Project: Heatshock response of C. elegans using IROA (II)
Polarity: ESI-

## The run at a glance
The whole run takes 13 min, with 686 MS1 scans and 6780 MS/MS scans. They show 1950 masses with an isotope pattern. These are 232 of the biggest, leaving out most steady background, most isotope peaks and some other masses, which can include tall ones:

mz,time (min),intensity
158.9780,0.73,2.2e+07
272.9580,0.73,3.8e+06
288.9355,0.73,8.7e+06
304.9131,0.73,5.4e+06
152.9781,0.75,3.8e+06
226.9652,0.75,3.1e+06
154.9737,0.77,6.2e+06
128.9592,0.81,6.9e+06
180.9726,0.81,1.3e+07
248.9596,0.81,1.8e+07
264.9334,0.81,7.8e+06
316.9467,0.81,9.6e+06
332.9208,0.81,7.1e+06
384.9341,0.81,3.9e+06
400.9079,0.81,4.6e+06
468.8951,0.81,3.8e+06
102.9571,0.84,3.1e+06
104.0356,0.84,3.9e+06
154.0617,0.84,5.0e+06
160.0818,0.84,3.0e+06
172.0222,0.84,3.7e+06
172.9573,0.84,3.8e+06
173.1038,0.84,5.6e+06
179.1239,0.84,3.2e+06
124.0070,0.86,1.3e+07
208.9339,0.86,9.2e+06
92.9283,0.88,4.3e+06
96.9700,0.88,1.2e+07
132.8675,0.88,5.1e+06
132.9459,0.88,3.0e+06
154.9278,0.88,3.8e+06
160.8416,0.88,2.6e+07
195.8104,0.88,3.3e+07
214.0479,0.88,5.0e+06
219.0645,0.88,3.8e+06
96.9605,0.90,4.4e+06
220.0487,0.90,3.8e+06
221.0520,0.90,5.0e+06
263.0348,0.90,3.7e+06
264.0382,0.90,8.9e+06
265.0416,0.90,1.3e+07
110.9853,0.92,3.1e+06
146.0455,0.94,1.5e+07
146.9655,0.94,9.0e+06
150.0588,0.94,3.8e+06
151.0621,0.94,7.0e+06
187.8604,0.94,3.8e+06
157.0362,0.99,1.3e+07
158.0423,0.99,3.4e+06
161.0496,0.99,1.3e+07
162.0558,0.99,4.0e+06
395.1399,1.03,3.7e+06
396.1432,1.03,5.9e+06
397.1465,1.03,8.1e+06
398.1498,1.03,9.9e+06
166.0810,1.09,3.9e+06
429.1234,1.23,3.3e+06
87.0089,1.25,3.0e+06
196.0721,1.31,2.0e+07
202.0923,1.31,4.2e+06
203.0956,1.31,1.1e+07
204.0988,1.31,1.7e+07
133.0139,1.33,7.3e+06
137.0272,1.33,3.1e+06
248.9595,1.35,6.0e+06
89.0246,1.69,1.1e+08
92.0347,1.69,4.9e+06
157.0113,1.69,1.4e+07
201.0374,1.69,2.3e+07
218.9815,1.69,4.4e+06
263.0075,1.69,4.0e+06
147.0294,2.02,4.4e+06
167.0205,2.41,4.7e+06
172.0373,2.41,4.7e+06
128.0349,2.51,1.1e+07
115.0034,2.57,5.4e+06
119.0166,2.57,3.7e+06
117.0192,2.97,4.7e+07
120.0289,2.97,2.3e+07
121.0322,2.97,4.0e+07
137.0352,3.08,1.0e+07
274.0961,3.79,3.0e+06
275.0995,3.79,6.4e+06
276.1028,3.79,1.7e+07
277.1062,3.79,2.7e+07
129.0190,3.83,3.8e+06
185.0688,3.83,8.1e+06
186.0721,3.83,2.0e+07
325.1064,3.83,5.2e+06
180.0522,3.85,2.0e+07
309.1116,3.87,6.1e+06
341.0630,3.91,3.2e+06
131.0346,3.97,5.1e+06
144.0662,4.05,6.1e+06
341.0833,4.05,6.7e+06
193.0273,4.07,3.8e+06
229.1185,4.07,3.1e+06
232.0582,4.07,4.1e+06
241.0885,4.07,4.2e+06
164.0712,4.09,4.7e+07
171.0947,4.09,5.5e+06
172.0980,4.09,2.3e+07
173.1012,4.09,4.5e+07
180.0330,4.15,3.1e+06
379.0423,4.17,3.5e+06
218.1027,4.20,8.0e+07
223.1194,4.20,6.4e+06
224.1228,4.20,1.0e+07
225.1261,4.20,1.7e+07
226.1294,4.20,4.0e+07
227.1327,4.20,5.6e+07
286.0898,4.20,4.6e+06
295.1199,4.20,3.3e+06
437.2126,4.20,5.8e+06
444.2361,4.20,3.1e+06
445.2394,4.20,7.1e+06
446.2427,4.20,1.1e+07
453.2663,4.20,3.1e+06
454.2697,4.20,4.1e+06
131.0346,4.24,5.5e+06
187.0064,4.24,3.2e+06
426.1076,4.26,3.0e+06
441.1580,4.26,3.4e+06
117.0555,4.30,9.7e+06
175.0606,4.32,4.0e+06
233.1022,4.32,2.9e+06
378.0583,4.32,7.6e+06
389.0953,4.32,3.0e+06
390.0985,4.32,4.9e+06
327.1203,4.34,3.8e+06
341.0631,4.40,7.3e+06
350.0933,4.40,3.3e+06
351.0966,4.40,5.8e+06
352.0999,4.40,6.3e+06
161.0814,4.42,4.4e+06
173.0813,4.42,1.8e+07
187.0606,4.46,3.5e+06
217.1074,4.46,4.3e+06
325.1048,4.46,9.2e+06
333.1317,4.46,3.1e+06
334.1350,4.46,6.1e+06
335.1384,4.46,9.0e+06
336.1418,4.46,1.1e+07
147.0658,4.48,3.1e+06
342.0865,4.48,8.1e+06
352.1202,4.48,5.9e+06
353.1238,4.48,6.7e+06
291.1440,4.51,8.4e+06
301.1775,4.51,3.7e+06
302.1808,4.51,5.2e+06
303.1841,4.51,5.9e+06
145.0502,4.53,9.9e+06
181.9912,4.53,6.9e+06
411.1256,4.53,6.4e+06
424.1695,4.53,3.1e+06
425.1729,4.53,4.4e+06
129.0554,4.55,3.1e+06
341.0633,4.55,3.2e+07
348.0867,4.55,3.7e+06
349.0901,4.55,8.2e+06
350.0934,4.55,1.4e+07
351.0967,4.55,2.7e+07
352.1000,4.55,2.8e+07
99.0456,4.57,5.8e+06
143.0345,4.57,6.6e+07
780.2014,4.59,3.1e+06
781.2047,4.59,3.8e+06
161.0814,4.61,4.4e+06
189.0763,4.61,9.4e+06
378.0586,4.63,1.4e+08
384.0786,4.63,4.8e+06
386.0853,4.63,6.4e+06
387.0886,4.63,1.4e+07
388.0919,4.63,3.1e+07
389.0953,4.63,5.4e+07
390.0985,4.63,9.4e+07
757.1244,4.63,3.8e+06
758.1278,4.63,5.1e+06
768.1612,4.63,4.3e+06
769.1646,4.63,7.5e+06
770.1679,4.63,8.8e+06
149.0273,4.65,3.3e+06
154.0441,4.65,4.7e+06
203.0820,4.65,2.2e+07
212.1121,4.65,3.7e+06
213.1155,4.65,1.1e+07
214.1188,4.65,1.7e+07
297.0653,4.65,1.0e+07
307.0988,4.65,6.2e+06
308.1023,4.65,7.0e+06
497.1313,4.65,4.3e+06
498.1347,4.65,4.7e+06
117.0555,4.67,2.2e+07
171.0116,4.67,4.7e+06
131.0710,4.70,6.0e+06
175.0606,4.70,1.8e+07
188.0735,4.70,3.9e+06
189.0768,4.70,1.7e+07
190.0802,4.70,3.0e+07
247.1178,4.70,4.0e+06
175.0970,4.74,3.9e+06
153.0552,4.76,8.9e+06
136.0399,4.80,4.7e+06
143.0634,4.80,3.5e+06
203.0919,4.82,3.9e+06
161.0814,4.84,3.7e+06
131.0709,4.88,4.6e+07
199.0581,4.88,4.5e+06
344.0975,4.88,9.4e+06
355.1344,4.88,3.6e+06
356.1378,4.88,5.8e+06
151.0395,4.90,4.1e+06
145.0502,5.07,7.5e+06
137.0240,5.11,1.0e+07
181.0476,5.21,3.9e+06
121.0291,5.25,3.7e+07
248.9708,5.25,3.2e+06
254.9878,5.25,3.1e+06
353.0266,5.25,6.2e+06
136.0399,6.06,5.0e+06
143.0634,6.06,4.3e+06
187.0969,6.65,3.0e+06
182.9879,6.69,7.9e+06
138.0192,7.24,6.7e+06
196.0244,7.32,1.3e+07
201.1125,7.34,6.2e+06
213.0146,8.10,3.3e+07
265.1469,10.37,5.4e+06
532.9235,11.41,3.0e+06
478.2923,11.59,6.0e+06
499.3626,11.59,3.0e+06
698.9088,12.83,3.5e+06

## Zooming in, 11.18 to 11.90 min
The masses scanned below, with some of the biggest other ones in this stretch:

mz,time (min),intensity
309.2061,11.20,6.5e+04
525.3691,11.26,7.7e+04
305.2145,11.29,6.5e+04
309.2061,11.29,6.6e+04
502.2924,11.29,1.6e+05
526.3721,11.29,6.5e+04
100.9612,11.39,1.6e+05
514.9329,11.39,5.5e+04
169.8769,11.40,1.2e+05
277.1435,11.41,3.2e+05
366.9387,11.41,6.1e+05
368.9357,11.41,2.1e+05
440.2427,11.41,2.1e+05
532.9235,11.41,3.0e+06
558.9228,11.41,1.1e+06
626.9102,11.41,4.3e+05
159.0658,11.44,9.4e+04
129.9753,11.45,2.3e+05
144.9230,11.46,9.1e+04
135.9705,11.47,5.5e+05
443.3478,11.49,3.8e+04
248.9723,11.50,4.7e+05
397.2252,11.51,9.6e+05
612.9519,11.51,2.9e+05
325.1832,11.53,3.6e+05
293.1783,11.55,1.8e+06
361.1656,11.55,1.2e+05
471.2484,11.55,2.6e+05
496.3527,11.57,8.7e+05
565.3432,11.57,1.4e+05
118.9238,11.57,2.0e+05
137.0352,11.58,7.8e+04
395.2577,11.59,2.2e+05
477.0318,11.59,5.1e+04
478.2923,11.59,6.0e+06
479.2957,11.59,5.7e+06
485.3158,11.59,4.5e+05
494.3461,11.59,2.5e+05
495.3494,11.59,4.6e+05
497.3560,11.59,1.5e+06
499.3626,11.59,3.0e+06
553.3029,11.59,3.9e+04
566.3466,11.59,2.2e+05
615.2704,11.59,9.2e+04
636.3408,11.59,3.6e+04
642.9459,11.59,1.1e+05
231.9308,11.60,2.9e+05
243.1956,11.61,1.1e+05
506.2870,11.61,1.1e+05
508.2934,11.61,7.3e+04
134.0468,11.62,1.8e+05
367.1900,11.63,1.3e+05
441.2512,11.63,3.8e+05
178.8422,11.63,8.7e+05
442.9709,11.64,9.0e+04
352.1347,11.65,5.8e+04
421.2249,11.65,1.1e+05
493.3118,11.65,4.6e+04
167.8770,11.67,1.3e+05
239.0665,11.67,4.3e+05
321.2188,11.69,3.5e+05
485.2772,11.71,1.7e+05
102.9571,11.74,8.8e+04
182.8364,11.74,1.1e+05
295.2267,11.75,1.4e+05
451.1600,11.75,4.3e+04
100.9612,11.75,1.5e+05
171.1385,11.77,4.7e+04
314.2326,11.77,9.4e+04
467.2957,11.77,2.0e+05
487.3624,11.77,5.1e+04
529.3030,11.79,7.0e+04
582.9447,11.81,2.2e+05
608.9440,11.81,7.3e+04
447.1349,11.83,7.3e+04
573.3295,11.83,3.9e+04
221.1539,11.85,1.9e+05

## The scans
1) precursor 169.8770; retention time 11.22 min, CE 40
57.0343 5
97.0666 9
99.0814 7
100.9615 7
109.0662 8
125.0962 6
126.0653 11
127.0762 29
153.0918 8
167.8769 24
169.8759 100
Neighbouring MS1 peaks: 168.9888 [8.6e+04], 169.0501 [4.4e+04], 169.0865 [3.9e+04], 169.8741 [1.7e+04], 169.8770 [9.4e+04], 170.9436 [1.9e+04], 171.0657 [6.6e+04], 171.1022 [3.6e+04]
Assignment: No annotation.

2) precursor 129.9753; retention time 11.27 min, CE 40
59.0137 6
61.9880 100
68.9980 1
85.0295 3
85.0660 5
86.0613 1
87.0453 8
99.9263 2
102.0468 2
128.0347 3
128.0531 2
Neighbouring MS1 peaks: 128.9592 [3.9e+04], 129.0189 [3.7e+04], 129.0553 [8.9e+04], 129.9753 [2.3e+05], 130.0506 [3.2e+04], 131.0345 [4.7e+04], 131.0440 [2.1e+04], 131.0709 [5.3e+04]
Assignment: No annotation.

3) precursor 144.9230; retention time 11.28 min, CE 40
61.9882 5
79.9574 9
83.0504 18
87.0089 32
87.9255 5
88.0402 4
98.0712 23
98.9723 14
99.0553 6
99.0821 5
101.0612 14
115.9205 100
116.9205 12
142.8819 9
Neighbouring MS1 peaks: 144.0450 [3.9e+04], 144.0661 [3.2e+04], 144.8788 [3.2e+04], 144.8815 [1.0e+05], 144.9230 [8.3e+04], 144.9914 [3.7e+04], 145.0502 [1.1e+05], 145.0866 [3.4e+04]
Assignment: Likely iron adduct ion: FeC2HO4-. The spectrum may be mixed.

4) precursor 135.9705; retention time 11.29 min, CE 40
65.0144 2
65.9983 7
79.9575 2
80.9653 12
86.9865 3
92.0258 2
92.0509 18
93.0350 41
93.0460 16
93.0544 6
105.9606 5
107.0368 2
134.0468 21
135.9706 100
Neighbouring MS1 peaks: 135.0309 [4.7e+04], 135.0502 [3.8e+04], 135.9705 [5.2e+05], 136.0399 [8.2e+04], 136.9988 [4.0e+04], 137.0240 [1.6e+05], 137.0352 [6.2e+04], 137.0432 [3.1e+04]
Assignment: Ion C2H2NO4S-, likely [M-H]- of C2H3NO4S; structure open.

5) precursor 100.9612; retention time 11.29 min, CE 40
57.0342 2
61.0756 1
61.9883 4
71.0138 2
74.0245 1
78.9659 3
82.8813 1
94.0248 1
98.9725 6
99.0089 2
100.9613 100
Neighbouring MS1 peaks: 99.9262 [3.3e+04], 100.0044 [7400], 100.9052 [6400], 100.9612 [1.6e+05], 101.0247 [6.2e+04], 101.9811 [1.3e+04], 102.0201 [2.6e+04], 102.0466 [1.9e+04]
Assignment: Unassigned.

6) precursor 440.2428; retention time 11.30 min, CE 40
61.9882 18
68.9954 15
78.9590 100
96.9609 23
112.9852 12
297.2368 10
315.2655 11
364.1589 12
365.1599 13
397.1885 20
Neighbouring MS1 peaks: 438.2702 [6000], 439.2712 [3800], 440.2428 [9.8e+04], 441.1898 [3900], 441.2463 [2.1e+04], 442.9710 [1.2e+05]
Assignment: Ranked ion formulas (unconfirmed): C18H40N3O5P2- 0.32.

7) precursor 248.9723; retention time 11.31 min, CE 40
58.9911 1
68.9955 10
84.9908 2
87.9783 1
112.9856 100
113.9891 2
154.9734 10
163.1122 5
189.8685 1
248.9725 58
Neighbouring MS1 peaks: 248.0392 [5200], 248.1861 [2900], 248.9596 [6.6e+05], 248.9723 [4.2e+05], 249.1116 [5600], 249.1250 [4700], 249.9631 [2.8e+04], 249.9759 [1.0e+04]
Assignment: Reads as inorganic or metal-containing ion. The spectrum may be mixed.

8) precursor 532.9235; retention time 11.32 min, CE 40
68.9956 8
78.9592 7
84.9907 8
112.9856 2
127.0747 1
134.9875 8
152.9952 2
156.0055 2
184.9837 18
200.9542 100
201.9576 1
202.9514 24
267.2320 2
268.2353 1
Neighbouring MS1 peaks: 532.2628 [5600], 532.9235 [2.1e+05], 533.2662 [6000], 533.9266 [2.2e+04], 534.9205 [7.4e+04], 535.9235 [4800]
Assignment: Reads as inorganic or metal-containing ion.

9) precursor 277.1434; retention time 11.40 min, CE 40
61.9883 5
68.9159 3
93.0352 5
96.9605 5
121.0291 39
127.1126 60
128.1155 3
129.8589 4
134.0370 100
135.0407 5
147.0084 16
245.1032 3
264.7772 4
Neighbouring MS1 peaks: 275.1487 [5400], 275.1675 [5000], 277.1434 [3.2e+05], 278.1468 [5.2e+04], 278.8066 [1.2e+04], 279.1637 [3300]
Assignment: Ion C16H21O4-, likely [M-H]- of C16H22O4; structure open. Likely class: Benzene and substituted derivatives.
Peak formulas, by exact mass:
134.0370 C8H6O2-•
127.1126 C8H15O-
121.0291 C7H5O2-
93.0352 C6H5O-

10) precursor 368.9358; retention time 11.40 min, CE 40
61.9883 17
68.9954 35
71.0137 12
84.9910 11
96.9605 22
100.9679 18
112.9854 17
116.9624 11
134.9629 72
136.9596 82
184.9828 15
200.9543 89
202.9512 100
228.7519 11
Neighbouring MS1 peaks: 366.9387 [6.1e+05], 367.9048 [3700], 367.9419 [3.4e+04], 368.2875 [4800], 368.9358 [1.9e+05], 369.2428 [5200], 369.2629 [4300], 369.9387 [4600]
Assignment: Reads as inorganic or metal-containing ion.

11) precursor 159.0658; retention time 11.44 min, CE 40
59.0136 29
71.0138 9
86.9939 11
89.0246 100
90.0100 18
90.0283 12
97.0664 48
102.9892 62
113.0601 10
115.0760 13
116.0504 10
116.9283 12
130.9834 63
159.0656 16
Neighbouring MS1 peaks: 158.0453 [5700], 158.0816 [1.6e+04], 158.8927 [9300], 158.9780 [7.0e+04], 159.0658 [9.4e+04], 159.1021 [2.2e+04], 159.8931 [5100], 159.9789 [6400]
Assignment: Tentative composition C7H11O4-. The spectrum may be mixed.
Peak formulas, by exact mass:
159.0656 precursor
115.0760 C6H11O2- (CO2 lost)
113.0601 C6H9O2- (CH2O2 lost)
97.0664 C6H9O- (CH2O3 lost)
89.0246 C3H5O3- (C4H6O lost)
71.0138 C3H3O2- (C4H8O2 lost)
59.0136 C2H3O2-

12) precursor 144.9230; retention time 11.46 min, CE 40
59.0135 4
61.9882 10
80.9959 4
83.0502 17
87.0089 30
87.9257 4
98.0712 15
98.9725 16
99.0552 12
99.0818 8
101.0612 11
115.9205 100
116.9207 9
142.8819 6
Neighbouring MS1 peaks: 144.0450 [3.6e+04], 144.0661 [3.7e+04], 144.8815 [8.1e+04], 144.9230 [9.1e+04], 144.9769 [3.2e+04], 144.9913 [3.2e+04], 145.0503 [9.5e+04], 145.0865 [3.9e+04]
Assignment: Likely iron adduct ion: FeC2HO4-. The spectrum may be mixed.

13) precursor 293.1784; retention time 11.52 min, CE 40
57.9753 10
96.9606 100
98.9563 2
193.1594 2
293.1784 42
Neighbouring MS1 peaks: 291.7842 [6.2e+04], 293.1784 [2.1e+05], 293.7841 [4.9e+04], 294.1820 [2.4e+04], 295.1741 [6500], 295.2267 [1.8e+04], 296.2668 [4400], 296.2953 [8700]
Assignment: Ion C14H29O4S-, likely [M-H]- of C14H30O4S; structure open. Likely class: Organic sulfuric acids and derivatives.
Candidates for C14H30O4S [M-H]-, with the chance of each:
sodium-tetradecyl-sulfate, CCCCC(CC)CCC(CC(C)C)OS(=O)(=O)O 48%
tetradecan-2-yl hydrogen sulfate, CCCCCCCCCCCCC(C)OS(=O)(=O)O 4%
Myristyl sulfate, CCCCCCCCCCCCCCOS(=O)(=O)O 4%
something else 44%
Peak formulas, by exact mass:
293.1784 precursor
96.9606 HO4S-

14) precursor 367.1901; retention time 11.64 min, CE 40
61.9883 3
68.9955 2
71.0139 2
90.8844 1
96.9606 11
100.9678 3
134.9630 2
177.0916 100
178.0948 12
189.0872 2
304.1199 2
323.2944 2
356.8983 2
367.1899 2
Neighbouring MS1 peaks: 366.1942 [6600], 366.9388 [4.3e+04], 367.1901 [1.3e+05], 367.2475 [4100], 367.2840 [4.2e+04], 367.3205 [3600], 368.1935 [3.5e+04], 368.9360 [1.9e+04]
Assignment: Ranked ion formulas (unconfirmed): C23H27O4- 0.87. The first would be C23H28O4 as [M-H]-.

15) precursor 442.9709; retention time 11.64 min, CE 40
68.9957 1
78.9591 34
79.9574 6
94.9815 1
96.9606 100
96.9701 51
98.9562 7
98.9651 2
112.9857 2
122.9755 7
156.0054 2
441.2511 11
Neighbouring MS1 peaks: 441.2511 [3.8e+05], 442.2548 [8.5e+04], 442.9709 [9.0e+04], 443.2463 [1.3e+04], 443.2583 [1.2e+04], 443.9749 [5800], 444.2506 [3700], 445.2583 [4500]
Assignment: Reads as inorganic or metal-containing ion. The spectrum may be mixed.

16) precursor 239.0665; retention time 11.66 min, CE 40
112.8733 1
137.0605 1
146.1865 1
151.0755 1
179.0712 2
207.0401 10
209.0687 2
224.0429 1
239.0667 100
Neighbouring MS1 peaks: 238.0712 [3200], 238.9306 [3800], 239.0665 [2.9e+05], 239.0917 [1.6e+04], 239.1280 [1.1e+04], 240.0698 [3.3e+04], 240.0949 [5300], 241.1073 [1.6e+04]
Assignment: Ion formula C10H11N2O5-; adduct and structure open. Likely class: Phenols.
Peak formulas, by exact mass:
239.0667 precursor
224.0429 C9H8N2O5-•
207.0401 C9H7N2O4- (CH4O lost)
151.0755 C9H11O2- (CN2O3 lost)
137.0605 C8H9O2-

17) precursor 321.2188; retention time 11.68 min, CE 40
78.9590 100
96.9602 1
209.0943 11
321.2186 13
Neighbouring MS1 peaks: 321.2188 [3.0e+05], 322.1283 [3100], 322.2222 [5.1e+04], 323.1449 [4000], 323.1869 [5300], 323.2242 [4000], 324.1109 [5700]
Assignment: Ion C16H34O4P-, likely [M-H]- of C16H35O4P; structure open. Likely class: Organic phosphoric acids and derivatives.
Peak formulas, by exact mass:
321.2186 precursor
209.0943 C8H18O4P-
78.9590 O3P-

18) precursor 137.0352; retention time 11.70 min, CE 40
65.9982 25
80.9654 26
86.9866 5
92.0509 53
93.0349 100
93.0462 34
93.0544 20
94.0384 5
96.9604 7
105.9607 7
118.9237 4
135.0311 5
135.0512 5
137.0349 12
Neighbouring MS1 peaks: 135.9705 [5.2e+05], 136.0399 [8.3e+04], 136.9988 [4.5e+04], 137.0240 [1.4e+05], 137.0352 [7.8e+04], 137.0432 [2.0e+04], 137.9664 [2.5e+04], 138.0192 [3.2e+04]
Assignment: Ion C6H5N2O2-, likely [M-H]- of C6H6N2O2; structure open. The spectrum may be mixed.

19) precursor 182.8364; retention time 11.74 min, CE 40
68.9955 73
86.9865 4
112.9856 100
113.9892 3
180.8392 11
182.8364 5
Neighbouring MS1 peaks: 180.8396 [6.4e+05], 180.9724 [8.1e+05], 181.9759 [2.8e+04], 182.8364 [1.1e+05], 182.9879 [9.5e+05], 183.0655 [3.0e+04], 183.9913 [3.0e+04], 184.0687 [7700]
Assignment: Reads as inorganic or metal-containing ion. The spectrum may be mixed.

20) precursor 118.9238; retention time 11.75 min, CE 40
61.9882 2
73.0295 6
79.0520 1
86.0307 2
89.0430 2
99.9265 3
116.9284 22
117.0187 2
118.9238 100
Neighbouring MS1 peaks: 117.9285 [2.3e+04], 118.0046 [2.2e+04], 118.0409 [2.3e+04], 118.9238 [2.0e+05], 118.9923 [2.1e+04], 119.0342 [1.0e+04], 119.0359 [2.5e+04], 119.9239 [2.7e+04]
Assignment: Reads as inorganic or metal-containing ion.

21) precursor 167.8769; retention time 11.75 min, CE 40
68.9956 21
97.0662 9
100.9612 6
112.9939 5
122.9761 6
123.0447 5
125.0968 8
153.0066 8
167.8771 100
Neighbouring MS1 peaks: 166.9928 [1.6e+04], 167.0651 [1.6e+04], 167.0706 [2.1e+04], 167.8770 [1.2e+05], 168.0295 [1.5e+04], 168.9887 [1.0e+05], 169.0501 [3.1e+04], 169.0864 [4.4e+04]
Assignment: Not annotated.

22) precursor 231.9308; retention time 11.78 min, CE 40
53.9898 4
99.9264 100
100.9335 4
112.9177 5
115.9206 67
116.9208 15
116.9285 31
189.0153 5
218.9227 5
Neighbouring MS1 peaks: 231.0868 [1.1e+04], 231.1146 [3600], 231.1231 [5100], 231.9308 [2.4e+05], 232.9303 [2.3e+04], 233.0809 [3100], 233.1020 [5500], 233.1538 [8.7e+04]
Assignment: Reads as inorganic or metal-containing ion.

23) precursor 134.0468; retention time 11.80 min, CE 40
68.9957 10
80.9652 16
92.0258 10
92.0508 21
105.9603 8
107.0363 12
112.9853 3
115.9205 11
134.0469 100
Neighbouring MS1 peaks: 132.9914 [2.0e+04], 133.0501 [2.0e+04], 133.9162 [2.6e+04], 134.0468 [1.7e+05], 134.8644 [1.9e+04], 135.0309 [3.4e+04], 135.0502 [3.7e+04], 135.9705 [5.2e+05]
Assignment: Neutral losses: HCN to 107.0363.

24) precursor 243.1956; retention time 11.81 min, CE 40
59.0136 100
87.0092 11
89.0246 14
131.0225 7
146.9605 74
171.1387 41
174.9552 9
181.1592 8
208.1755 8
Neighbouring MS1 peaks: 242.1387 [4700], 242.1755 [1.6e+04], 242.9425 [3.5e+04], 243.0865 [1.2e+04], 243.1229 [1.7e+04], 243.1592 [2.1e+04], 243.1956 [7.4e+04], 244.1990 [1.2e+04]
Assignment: Tentative composition C14H27O3-. The spectrum may be mixed.
Candidates for C14H28O3 [M-H]-, with the chance of each:
hydroxytetradecanoate, CCCCCCCCCCCC(O)CC(=O)O 10%
something else 90%
Peak formulas, by exact mass:
181.1592 C12H21O- (C2H6O2 lost)
171.1387 C10H19O2- (C4H8O lost)
89.0246 C3H5O3-
87.0092 C3H3O3-
59.0136 C2H3O2-

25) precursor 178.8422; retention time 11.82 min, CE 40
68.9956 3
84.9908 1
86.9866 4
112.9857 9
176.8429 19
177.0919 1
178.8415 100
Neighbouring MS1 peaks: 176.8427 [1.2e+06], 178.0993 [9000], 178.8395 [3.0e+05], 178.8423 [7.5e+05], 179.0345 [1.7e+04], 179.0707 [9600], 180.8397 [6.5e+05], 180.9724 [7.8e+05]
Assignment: Reads as inorganic or metal-containing ion.

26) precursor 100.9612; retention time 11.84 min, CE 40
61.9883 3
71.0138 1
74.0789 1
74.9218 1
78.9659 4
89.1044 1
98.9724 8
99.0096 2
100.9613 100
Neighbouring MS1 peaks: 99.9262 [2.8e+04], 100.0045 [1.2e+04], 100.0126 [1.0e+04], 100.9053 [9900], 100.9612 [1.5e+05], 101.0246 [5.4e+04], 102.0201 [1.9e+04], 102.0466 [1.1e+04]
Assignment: Reads as inorganic or metal-containing ion. A better scan would help confirm this.

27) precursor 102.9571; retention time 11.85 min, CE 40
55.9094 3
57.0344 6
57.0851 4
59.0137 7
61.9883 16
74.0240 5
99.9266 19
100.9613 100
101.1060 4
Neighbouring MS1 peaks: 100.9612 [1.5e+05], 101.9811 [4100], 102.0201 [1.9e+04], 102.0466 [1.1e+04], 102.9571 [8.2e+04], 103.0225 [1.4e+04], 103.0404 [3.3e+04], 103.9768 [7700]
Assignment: Unassigned.

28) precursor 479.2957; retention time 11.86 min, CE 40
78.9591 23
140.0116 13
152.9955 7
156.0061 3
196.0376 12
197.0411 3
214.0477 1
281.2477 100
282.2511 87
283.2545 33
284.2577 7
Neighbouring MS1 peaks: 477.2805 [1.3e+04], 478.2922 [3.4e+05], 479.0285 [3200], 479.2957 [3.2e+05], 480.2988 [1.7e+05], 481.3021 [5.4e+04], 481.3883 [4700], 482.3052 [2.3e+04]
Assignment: Probably LPE 18:1, C23H46NO7P, as [M-H]-. What was isolated is the M+1 isotope of that ion.

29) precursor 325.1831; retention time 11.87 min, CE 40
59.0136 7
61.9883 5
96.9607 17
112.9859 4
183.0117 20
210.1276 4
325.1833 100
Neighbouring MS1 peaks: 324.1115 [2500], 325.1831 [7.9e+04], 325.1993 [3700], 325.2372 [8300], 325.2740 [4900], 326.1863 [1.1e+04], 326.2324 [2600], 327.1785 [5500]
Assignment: Tentative composition C18H29O3S-.

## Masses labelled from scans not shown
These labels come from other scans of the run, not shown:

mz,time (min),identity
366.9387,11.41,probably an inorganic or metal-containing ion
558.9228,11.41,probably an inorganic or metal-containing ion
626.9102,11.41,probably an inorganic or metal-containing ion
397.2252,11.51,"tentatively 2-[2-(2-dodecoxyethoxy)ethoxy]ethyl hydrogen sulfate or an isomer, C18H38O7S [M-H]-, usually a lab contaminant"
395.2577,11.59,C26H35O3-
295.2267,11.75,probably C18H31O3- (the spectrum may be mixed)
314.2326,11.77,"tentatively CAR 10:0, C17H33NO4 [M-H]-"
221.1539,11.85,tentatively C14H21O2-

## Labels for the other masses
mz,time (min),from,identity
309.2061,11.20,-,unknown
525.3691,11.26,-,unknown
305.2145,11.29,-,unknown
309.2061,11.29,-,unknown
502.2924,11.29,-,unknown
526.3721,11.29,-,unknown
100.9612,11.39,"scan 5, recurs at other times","unknown (perhaps background, or a peak's tail)"
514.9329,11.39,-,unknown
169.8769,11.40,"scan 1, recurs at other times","unknown (perhaps background, or a peak's tail)"
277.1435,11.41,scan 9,probably C16H22O4 [M-H]-
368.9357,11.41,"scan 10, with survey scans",probably an isotope peak of 366.9387
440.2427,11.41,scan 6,unknown
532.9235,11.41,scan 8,probably an inorganic or metal-containing ion
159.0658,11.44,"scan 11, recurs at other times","tentatively C7H11O4- (the spectrum may be mixed) (perhaps background, or a peak's tail)"
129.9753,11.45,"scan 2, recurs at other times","unknown (perhaps background, or a peak's tail)"
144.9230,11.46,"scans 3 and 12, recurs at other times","probably an iron adduct ion (perhaps background, or a peak's tail)"
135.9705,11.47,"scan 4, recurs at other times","probably C2H3NO4S [M-H]- (perhaps background, or a peak's tail)"
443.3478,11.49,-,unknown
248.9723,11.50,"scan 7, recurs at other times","probably an inorganic or metal-containing ion (perhaps background, or a peak's tail)"
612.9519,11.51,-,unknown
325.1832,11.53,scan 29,tentatively C18H29O3S-
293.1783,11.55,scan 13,probably C14H30O4S [M-H]-
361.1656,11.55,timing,probably [M-H+HCOONa]- of the molecule that gives 293.1783 (C14H30O4S)
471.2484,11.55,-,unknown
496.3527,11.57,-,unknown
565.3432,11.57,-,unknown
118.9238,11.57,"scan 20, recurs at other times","probably an inorganic or metal-containing ion (perhaps background, or a peak's tail)"
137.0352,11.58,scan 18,probably C6H6N2O2 [M-H]- (the spectrum may be mixed)
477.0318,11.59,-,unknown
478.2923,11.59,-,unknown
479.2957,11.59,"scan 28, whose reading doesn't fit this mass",unknown
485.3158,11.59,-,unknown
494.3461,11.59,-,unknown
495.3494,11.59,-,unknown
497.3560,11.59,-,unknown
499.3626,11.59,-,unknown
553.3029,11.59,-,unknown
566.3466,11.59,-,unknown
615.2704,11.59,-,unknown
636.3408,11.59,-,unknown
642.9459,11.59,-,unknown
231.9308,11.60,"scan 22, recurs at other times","probably an inorganic or metal-containing ion (perhaps background, or a peak's tail)"
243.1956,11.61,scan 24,tentatively C14H27O3- (the spectrum may be mixed)
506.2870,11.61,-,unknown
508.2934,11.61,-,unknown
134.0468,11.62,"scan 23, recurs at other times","unknown (perhaps background, or a peak's tail)"
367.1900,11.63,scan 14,unknown
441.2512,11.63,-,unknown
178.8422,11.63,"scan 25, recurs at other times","probably an inorganic or metal-containing ion (perhaps background, or a peak's tail)"
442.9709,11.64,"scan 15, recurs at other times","probably an inorganic or metal-containing ion (perhaps background, or a peak's tail)"
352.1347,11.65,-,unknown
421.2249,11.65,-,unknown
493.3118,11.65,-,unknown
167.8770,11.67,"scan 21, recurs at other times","unknown (perhaps background, or a peak's tail)"
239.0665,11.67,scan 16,C10H11N2O5-
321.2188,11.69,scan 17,probably C16H35O4P [M-H]-
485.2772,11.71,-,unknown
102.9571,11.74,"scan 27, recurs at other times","unknown (perhaps background, or a peak's tail)"
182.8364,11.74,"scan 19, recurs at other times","probably an inorganic or metal-containing ion (perhaps background, or a peak's tail)"
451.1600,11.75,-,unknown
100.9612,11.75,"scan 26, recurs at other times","probably an inorganic or metal-containing ion (perhaps background, or a peak's tail)"
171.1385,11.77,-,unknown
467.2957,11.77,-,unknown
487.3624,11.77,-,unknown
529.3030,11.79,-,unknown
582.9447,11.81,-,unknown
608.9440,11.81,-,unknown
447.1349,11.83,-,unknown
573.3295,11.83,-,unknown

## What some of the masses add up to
- At 11.55 min, 2 masses probably come from one molecule, C14H30O4S: 293.1783 [M-H]- and 361.1656 [M-H+HCOONa]-.